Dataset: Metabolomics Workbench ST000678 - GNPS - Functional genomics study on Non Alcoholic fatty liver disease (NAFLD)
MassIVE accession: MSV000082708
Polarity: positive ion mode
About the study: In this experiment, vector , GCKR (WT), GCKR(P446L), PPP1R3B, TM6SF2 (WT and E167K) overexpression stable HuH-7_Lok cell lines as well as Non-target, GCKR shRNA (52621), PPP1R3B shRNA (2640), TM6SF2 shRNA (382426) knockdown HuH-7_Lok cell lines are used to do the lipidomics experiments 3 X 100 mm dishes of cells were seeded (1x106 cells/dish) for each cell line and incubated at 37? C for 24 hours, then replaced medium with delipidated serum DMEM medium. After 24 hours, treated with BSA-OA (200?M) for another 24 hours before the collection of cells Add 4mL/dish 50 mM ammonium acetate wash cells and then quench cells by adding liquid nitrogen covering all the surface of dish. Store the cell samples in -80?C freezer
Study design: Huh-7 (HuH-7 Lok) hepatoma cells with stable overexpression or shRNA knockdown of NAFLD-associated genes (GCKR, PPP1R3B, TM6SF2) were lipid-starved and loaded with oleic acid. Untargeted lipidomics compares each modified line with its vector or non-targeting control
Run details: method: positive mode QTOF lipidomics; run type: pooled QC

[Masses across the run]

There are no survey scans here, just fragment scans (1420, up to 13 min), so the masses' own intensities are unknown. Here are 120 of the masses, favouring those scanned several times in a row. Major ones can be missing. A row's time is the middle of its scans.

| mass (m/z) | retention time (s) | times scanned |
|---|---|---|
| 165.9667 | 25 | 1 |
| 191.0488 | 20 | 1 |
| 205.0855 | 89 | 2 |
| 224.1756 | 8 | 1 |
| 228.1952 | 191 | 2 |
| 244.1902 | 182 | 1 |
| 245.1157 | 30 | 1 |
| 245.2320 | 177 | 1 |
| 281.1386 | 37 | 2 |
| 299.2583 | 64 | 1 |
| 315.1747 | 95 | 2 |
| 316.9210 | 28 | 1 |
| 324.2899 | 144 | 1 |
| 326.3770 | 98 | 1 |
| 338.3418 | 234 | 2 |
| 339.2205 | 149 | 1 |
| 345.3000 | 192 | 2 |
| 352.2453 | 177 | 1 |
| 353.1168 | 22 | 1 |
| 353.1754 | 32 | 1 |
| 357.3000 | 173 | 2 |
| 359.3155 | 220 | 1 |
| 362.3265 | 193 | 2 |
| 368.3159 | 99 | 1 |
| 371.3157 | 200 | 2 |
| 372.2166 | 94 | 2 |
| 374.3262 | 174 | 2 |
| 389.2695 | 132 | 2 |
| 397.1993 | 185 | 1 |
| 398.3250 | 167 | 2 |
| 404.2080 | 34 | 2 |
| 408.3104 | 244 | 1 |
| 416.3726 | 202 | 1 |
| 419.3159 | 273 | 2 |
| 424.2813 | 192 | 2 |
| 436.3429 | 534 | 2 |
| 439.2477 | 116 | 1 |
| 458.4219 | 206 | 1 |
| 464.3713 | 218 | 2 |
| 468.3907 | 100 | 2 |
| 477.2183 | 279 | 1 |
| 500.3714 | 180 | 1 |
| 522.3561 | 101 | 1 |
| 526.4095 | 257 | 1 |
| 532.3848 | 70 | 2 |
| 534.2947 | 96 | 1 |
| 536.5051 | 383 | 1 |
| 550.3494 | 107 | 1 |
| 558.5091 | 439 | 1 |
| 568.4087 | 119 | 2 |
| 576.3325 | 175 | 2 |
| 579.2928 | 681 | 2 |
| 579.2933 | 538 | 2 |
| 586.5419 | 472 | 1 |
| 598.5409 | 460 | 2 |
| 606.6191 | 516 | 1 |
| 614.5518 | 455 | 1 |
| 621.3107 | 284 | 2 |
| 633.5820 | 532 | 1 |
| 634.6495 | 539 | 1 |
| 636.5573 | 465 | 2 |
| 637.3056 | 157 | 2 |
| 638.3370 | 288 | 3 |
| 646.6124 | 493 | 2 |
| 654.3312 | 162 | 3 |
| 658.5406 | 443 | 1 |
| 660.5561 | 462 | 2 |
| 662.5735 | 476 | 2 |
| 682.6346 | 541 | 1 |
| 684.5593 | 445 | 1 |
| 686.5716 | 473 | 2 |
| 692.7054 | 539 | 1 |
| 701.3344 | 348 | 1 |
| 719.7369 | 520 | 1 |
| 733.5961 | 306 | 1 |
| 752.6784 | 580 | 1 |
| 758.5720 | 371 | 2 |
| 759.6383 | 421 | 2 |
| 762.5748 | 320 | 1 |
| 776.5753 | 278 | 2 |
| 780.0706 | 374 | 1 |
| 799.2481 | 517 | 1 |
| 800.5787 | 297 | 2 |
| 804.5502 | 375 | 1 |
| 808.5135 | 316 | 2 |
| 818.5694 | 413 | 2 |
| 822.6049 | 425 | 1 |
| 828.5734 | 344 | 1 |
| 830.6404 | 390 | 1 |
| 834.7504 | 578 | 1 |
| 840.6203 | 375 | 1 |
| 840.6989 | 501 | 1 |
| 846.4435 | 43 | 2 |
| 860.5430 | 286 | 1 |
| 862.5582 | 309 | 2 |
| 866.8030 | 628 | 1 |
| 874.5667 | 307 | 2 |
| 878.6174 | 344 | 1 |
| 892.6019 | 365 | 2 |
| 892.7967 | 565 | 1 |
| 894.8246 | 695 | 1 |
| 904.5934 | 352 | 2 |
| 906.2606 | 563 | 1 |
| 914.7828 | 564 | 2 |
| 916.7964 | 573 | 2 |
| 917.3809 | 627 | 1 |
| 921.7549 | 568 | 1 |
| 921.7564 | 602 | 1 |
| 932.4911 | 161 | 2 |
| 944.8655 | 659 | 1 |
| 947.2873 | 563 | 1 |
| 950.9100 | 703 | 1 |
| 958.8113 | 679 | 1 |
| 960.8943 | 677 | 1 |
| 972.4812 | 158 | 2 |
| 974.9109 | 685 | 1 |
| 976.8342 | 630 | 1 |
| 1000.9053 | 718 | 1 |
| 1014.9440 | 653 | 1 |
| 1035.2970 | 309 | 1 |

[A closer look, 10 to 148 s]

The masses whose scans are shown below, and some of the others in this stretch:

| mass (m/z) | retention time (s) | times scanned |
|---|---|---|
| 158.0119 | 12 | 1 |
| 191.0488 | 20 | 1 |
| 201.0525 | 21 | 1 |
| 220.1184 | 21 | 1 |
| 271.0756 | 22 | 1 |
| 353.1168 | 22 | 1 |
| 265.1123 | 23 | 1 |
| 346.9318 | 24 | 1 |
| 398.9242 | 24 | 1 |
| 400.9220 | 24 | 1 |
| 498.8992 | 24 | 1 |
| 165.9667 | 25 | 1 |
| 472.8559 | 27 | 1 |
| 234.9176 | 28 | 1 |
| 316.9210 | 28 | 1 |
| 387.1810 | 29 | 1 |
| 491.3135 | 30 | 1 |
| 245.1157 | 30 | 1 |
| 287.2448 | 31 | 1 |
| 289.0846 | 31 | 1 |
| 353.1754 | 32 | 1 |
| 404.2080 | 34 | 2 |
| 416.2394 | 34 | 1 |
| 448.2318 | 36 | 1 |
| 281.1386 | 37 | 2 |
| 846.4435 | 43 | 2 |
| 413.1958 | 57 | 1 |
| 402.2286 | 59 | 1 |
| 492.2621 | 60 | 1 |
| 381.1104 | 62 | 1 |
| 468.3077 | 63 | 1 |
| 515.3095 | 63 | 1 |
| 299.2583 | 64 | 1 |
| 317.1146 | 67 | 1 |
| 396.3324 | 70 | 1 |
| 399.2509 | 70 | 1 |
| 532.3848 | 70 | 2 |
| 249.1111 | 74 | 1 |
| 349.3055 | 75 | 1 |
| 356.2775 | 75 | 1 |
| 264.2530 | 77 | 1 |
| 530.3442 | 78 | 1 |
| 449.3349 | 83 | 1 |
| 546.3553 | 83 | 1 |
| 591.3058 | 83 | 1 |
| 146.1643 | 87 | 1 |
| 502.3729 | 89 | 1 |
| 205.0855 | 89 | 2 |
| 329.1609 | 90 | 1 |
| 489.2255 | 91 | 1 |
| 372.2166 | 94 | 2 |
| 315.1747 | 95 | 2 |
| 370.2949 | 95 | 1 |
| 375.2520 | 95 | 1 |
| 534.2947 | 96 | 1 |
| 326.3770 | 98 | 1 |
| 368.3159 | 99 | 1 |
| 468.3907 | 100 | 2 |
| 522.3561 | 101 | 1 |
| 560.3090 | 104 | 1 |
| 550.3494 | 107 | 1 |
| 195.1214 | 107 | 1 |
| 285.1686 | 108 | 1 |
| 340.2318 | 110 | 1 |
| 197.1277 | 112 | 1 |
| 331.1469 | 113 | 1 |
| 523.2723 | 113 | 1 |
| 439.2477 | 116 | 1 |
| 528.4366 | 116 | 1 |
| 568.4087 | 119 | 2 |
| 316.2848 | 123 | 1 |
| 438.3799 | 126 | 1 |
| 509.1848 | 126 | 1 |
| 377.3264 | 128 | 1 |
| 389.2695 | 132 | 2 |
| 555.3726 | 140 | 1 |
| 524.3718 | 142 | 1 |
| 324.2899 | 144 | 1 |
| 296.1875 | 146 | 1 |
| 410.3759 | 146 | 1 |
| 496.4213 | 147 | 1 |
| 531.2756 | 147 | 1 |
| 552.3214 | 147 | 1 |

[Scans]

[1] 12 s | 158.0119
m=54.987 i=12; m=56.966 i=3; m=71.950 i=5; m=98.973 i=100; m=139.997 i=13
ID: Likely inorganic or metal-containing ion.

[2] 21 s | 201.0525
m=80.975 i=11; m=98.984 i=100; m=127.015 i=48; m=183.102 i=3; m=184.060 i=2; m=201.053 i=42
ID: Ion C5H14O6P+, likely [M+H]+ of C5H13O6P; structure open.
Candidates for C5H13O6P [M+H]+, with the chance of each: 2,3-dihydroxypropyl ethyl hydrogen phosphate, CCOP(=O)(O)OCC(O)CO (0.39); 1,3-dihydroxypropan-2-yl ethyl hydrogen phosphate, CCOP(=O)(O)OC(CO)CO (0.19); something else (0.42)
Fragment ions: 98.984 = H4O4P+ (loss of C5H10O2); 127.015 = C2H8O4P+ (loss of C3H6O2); 201.053 = C5H14O6P+ (precursor)

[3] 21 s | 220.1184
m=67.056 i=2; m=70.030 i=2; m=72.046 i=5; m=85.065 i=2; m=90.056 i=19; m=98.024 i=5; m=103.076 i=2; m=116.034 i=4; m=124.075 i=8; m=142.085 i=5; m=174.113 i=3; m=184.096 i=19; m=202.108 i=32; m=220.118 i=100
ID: Level 2: pantothenic acid | C9H17NO5 | [M+H]+ | CC(C)(CO)C(O)C(=O)NCCC(=O)O. Class: Organic oxygen compounds > Organooxygen compounds.
Fragment ions: 85.065 = C5H9O+ (loss of C4H9NO4); 98.024 = C4H4NO2+; 103.076 = C5H11O2+ (*C(O)C(C)(C)CO); 116.034 = C4H6NO3+ (*C(=O)NCCC(=O)O); 124.075 = C7H10NO+; 142.085 = C7H12NO2+ (loss of C2H6O3); 174.113 = C8H16NO3+ (loss of CH2O2); 184.096 = C9H14NO3+ (loss of 2 H2O); 202.108 = C9H16NO4+ (loss of H2O); 220.118 = C9H18NO5+ (precursor)

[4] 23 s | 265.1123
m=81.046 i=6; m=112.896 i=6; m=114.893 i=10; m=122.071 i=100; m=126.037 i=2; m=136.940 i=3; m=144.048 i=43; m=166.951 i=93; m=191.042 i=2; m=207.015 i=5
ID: The ion is C12H17N4OS+. Likely class: Diazines.
Fragment ions: 81.046 = C4H5N2+ (loss of C8H12N2OS); 122.071 = C6H8N3+ (loss of C6H9NOS); 144.048 = C6H10NOS+ (loss of C6H7N3)

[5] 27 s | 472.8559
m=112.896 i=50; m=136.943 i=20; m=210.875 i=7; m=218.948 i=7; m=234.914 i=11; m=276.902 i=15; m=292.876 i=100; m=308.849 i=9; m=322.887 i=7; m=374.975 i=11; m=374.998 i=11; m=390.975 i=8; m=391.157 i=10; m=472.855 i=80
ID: Likely inorganic or metal-containing ion.

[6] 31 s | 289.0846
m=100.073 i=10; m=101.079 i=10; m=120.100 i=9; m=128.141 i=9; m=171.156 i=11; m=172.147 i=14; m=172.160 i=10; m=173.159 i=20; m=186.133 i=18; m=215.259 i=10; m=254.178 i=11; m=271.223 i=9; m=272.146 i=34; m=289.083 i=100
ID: Not annotated.

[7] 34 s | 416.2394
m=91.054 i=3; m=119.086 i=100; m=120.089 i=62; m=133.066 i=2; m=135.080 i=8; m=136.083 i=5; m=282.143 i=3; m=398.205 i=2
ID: Formula candidates: C19H34N3O7+, score 0.37. Low-mass fragments fit 135.080 C9H11O+, 119.086 C9H11+.

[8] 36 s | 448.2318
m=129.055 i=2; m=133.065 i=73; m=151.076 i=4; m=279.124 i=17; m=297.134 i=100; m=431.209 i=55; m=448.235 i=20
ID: Ion C24H34NO7+, likely [M+NH4]+ of C24H30O7; structure open.
Fragment ions: 133.065 = C9H9O+; 151.076 = C9H11O2+; 279.124 = C15H19O5+ (loss of C9H15NO2); 297.134 = C15H21O6+ (loss of C9H13NO); 448.235 = C24H34NO7+ (precursor)

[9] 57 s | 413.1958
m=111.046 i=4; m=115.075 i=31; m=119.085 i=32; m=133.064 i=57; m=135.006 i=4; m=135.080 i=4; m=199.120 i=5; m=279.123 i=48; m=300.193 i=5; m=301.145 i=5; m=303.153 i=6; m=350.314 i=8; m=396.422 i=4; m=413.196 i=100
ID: Ion C24H29O6+, likely [M+H]+ of C24H28O6; structure open. This scan alone may not settle the call.
Fragment ions: 115.075 = C6H11O2+; 119.085 = C9H11+; 135.080 = C9H11O+; 279.123 = C15H19O5+ (loss of C9H10O); 301.145 = C18H21O4+ (loss of C6H8O2); 413.196 = C24H29O6+ (precursor)

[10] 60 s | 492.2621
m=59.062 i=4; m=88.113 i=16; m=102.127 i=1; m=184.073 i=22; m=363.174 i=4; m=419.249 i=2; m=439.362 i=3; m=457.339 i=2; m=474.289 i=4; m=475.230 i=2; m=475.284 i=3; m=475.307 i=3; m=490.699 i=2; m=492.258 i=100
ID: Low-mass fragments fit 102.127 C6H16N+, 88.113 C5H14N+.

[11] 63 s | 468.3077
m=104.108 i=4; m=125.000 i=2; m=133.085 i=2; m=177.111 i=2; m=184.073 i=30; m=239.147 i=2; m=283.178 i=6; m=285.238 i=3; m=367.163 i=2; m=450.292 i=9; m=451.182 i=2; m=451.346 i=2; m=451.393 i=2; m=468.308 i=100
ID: LPC 14:0, C22H46NO7P, [M+H]+; lysophosphatidylcholine by its class-specific fragments. The spectrum gives chain length, not branching or attachment site.
Fragment ions: 125.000 = C2H6O4P+; 133.085 = C6H13O3+; 184.073 = C5H15NO4P+; 468.308 = C22H47NO7P+ (precursor)

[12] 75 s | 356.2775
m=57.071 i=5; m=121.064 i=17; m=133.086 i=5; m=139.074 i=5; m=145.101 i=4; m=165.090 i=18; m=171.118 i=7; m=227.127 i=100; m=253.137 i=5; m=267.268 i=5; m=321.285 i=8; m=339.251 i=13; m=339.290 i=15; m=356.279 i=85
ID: Likely CC(C)(C)CC(C)(C)c1ccc(OCCOCCOCCO)cc1 (C20H34O4, [M+NH4]+).
Candidates for C20H34O4 [M+NH4]+, with the chance of each: CC(C)(C)CC(C)(C)c1ccc(OCCOCCOCCO)cc1 (0.73); something else (0.27)
Fragment ions: 121.064 = C8H9O+; 145.101 = C11H13+; 165.090 = C10H13O2+; 227.127 = C12H19O4+ (*c1ccc(OCCOCCOCCO)cc1); 267.268 = C18H35O+ (loss of C2H3NO3); 339.251 = C20H35O4+ (loss of NH3); 356.279 = C20H38NO4+ (precursor)

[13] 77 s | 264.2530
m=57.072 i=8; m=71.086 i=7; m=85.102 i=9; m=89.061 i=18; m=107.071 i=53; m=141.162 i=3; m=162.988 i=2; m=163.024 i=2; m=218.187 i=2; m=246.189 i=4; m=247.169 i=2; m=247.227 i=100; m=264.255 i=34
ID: Ion C14H34NO3+, likely [M+NH4]+ of C14H30O3; structure open.
Candidates for C14H30O3 [M+NH4]+, with the chance of each: 2-(2-decoxyethoxy)ethanol, CCCCCCCCCCOCCOCCO (0.42); 2-[2-(8-methylnonoxy)ethoxy]ethanol, CC(C)CCCCCCCOCCOCCO (0.05); 2-[2-(3-methylnonoxy)ethoxy]ethanol, CCCCCCC(C)CCOCCOCCO (0.04); 2-[2-(7-methylnonoxy)ethoxy]ethanol, CCC(C)CCCCCCOCCOCCO (0.03); something else (0.46)
Fragment ions: 71.086 = C5H11+; 85.102 = C6H13+; 107.071 = C4H11O3+ (loss of C10H23N); 247.227 = C14H31O3+ (loss of NH3); 264.255 = C14H34NO3+ (precursor)

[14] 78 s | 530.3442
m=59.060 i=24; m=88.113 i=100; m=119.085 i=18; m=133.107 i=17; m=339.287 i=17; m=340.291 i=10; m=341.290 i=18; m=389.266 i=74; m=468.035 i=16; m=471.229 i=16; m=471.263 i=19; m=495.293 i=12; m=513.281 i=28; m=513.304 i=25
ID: Low-mass fragments fit 119.085 C9H11+, 59.060 C2H7N2+.

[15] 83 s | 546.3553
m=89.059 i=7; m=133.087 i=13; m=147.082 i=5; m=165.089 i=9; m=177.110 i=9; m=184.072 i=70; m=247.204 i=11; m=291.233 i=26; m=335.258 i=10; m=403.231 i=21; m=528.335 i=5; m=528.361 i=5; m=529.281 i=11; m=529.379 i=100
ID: The ion is C28H53NO7P+. This scan alone may not settle the call.

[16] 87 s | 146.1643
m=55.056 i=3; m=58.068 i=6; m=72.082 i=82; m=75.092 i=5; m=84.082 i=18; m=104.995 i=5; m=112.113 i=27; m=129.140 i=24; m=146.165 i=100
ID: Low-mass fragments fit 75.092 C3H11N2+.

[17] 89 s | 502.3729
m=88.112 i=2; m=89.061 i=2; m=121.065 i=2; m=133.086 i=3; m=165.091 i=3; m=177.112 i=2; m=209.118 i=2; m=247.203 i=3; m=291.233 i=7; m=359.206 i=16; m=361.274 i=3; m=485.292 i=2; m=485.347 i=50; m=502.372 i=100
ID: Ion C27H52NO7+, likely [M+NH4]+ of C27H48O7; structure open. Likely class: Benzene and substituted derivatives.
Candidates for C27H48O7 [M+NH4]+, with the chance of each: CCCCCCC(C)(C)c1ccc(OCCOCCOCCOCCOCCOCCO)cc1 (0.13); CCCCCCCCCc1ccc(OCCOCCOCCOCCOCCOCCO)cc1 (0.12); something else (0.75)
Fragment ions: 165.091 = C10H13O2+; 359.206 = C18H31O7+ (loss of C9H21N); 485.347 = C27H49O7+ (loss of NH3); 502.372 = C27H52NO7+ (precursor)

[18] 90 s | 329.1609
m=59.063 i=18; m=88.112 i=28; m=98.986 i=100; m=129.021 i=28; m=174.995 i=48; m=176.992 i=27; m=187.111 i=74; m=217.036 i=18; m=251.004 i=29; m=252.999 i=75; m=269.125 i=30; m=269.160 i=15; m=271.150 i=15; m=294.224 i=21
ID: Low-mass fragments fit 88.112 C5H14N+.

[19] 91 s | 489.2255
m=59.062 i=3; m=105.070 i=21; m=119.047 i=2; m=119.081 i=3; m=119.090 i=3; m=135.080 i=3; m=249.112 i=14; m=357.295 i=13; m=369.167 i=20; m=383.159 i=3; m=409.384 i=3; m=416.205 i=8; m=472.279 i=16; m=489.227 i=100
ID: Tentative composition C28H34NaO6+.
Fragment ions: 105.070 = C8H9+; 119.047 = C6H8NaO+; 135.080 = C9H11O+; 249.112 = C14H17O4+; 369.167 = C20H26NaO5+ (loss of C8H8O); 489.227 = C28H34NaO6+ (precursor)

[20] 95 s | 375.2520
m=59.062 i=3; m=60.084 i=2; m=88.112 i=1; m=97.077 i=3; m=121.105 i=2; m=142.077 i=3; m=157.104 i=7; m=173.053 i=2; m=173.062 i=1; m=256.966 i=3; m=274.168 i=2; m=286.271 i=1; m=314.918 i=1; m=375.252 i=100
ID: Tentative composition C21H36NaO4+. This ion alone may not settle the call.

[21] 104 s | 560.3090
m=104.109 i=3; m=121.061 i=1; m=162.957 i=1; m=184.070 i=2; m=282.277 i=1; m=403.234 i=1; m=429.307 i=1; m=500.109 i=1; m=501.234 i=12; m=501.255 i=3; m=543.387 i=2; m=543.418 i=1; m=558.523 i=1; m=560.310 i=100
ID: Tentative composition C26H52KNO7P+.

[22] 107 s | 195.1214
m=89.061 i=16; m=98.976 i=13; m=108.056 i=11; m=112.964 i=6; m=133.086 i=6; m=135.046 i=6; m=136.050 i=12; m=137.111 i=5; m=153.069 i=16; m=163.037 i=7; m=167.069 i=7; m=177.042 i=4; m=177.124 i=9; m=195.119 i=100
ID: Low-mass fragments fit 133.086 C6H13O3+. Possible markers: 133.086 (polyethylene glycol unit).

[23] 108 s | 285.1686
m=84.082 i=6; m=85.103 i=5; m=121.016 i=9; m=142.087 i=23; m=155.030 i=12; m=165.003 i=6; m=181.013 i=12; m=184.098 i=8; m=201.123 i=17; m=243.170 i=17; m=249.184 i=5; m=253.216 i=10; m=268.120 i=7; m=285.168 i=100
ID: No annotation.

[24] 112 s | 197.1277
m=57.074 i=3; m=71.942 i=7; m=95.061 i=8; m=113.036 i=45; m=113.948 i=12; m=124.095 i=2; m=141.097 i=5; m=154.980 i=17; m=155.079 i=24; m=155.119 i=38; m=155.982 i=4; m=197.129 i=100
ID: Tentative composition C10H17N2O2+. This spectrum alone may not be enough to confirm it.

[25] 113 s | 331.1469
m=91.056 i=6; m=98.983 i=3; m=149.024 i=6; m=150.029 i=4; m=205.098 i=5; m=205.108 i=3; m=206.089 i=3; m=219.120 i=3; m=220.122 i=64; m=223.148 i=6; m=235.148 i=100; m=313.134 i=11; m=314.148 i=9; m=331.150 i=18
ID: Formula candidates: C18H20FN2O3+, score 0.50.

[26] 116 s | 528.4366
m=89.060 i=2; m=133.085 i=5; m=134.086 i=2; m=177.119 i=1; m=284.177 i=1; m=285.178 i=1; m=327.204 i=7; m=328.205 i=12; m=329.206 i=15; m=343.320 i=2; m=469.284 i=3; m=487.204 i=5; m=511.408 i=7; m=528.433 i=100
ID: Mass differences fit NH3 to 511.408. Low-mass fragments fit 89.060 C4H9O2+.

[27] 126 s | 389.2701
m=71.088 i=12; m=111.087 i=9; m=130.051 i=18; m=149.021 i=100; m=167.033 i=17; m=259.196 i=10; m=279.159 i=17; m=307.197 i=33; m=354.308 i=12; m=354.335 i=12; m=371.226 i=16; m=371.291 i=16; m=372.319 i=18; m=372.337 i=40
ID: Tentative composition C24H37O4+.

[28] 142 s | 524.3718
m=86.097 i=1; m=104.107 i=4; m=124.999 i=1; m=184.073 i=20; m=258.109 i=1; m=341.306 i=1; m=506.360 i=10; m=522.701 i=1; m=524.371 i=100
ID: Lipid: LPC 18:0 (C26H54NO7P, [M+H]+). The spectrum gives chain length, not branching or attachment site.
Fragment ions: 104.107 = C5H14NO+; 184.073 = C5H15NO4P+; 341.306 = C21H41O3+ (loss of C5H14NO4P); 506.360 = C26H53NO6P+ (loss of H2O); 524.371 = C26H55NO7P+ (precursor)

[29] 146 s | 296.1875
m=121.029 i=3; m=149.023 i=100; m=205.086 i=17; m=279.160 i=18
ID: [M+NH4]+ of C16H22O4; probably Dibutyl phthalate, CCCCOC(=O)c1ccccc1C(=O)OCCCC or a near isomer. Likely class: Benzene and substituted derivatives.
Candidates for C16H22O4 [M+NH4]+, with the chance of each: Dibutyl phthalate, CCCCOC(=O)c1ccccc1C(=O)OCCCC (0.45); Diisobutyl phthalate, CC(C)COC(=O)c1ccccc1C(=O)OCC(C)C (0.03); something else (0.52)
Fragment ions: 149.023 = C8H5O3+; 279.160 = C16H23O4+ (loss of NH3)

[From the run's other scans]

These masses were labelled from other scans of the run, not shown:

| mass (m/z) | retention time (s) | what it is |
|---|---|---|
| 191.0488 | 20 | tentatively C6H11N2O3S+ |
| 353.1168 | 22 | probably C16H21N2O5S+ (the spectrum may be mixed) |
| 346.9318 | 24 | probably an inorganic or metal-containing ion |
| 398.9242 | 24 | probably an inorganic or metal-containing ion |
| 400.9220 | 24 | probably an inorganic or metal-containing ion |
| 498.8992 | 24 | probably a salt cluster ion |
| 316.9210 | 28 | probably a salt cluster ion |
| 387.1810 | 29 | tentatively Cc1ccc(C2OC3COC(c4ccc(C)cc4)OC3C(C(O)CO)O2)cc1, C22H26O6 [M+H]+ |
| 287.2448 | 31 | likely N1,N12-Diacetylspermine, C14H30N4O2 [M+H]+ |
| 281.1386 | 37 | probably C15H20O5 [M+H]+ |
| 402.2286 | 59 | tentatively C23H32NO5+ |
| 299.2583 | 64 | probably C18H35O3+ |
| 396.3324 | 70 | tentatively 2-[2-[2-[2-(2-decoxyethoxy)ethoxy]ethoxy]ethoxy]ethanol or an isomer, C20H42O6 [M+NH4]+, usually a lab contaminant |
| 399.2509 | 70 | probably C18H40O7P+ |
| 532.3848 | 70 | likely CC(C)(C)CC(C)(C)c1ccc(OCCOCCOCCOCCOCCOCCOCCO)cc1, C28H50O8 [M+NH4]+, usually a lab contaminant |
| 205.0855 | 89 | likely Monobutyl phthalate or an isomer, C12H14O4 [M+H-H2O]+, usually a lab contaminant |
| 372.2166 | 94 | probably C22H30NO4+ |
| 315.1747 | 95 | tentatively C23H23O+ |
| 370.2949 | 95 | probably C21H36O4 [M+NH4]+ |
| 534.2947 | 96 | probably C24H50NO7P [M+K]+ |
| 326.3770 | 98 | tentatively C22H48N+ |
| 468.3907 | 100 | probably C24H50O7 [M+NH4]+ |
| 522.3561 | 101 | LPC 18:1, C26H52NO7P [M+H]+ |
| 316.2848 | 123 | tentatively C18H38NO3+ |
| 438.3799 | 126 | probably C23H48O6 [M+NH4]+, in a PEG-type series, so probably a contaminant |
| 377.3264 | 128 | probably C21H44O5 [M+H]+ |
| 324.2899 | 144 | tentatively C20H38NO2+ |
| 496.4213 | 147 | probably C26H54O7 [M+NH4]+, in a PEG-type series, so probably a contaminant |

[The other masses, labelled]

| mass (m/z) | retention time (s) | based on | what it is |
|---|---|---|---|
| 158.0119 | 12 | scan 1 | probably an inorganic or metal-containing ion |
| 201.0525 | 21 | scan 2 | probably C5H13O6P [M+H]+ |
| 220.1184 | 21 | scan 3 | putatively pantothenic acid, C9H17NO5 [M+H]+ |
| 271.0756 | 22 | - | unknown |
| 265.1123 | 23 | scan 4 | C12H17N4OS+ |
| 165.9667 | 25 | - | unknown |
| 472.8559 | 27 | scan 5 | probably an inorganic or metal-containing ion |
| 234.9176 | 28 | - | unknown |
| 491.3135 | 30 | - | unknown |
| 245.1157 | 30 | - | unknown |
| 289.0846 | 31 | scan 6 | unknown |
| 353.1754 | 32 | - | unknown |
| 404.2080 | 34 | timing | probably [M+NH4]+ of the molecule that gives 387.1810 (C22H26O6) |
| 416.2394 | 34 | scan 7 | unknown |
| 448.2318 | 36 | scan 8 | probably C24H30O7 [M+NH4]+ |
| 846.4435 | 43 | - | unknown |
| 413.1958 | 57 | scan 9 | probably C24H28O6 [M+H]+ |
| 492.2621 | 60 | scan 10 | unknown |
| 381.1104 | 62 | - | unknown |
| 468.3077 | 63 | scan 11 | LPC 14:0, C22H46NO7P [M+H]+ |
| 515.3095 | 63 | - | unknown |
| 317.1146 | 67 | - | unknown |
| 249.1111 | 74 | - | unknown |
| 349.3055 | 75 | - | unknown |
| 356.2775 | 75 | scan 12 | likely CC(C)(C)CC(C)(C)c1ccc(OCCOCCOCCO)cc1, C20H34O4 [M+NH4]+, usually a lab contaminant |
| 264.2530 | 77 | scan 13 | probably C14H30O3 [M+NH4]+, in a PEG-type series, so probably a contaminant |
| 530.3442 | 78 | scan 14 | unknown |
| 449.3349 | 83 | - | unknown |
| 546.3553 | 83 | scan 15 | probably C28H53NO7P+ |
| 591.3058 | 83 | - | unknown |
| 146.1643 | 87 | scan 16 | unknown |
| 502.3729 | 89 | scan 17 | probably C27H48O7 [M+NH4]+ |
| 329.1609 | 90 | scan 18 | unknown |
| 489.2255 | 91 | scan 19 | tentatively C28H34NaO6+ |
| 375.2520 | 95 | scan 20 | tentatively C21H36NaO4+ |
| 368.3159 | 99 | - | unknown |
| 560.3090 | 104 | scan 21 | tentatively C26H52KNO7P+ |
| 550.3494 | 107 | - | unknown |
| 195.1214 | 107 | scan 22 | unknown |
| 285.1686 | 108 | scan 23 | unknown |
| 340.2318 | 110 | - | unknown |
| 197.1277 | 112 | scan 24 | tentatively C10H17N2O2+ |
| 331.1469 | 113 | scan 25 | unknown |
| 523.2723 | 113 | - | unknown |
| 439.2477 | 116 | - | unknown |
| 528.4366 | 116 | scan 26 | unknown |
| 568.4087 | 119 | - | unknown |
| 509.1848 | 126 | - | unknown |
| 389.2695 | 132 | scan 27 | tentatively C24H37O4+ |
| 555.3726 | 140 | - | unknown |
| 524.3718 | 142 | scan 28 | LPC 18:0, C26H54NO7P [M+H]+ |
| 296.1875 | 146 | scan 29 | likely Dibutyl phthalate or an isomer, C16H22O4 [M+NH4]+, usually a lab contaminant |
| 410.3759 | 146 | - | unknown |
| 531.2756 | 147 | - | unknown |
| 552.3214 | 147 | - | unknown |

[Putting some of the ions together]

- At 29 s, 2 masses probably come from one molecule, tentatively Cc1ccc(C2OC3COC(c4ccc(C)cc4)OC3C(C(O)CO)O2)cc1 (C22H26O6): 387.1810 [M+H]+ and 404.2080 [M+NH4]+.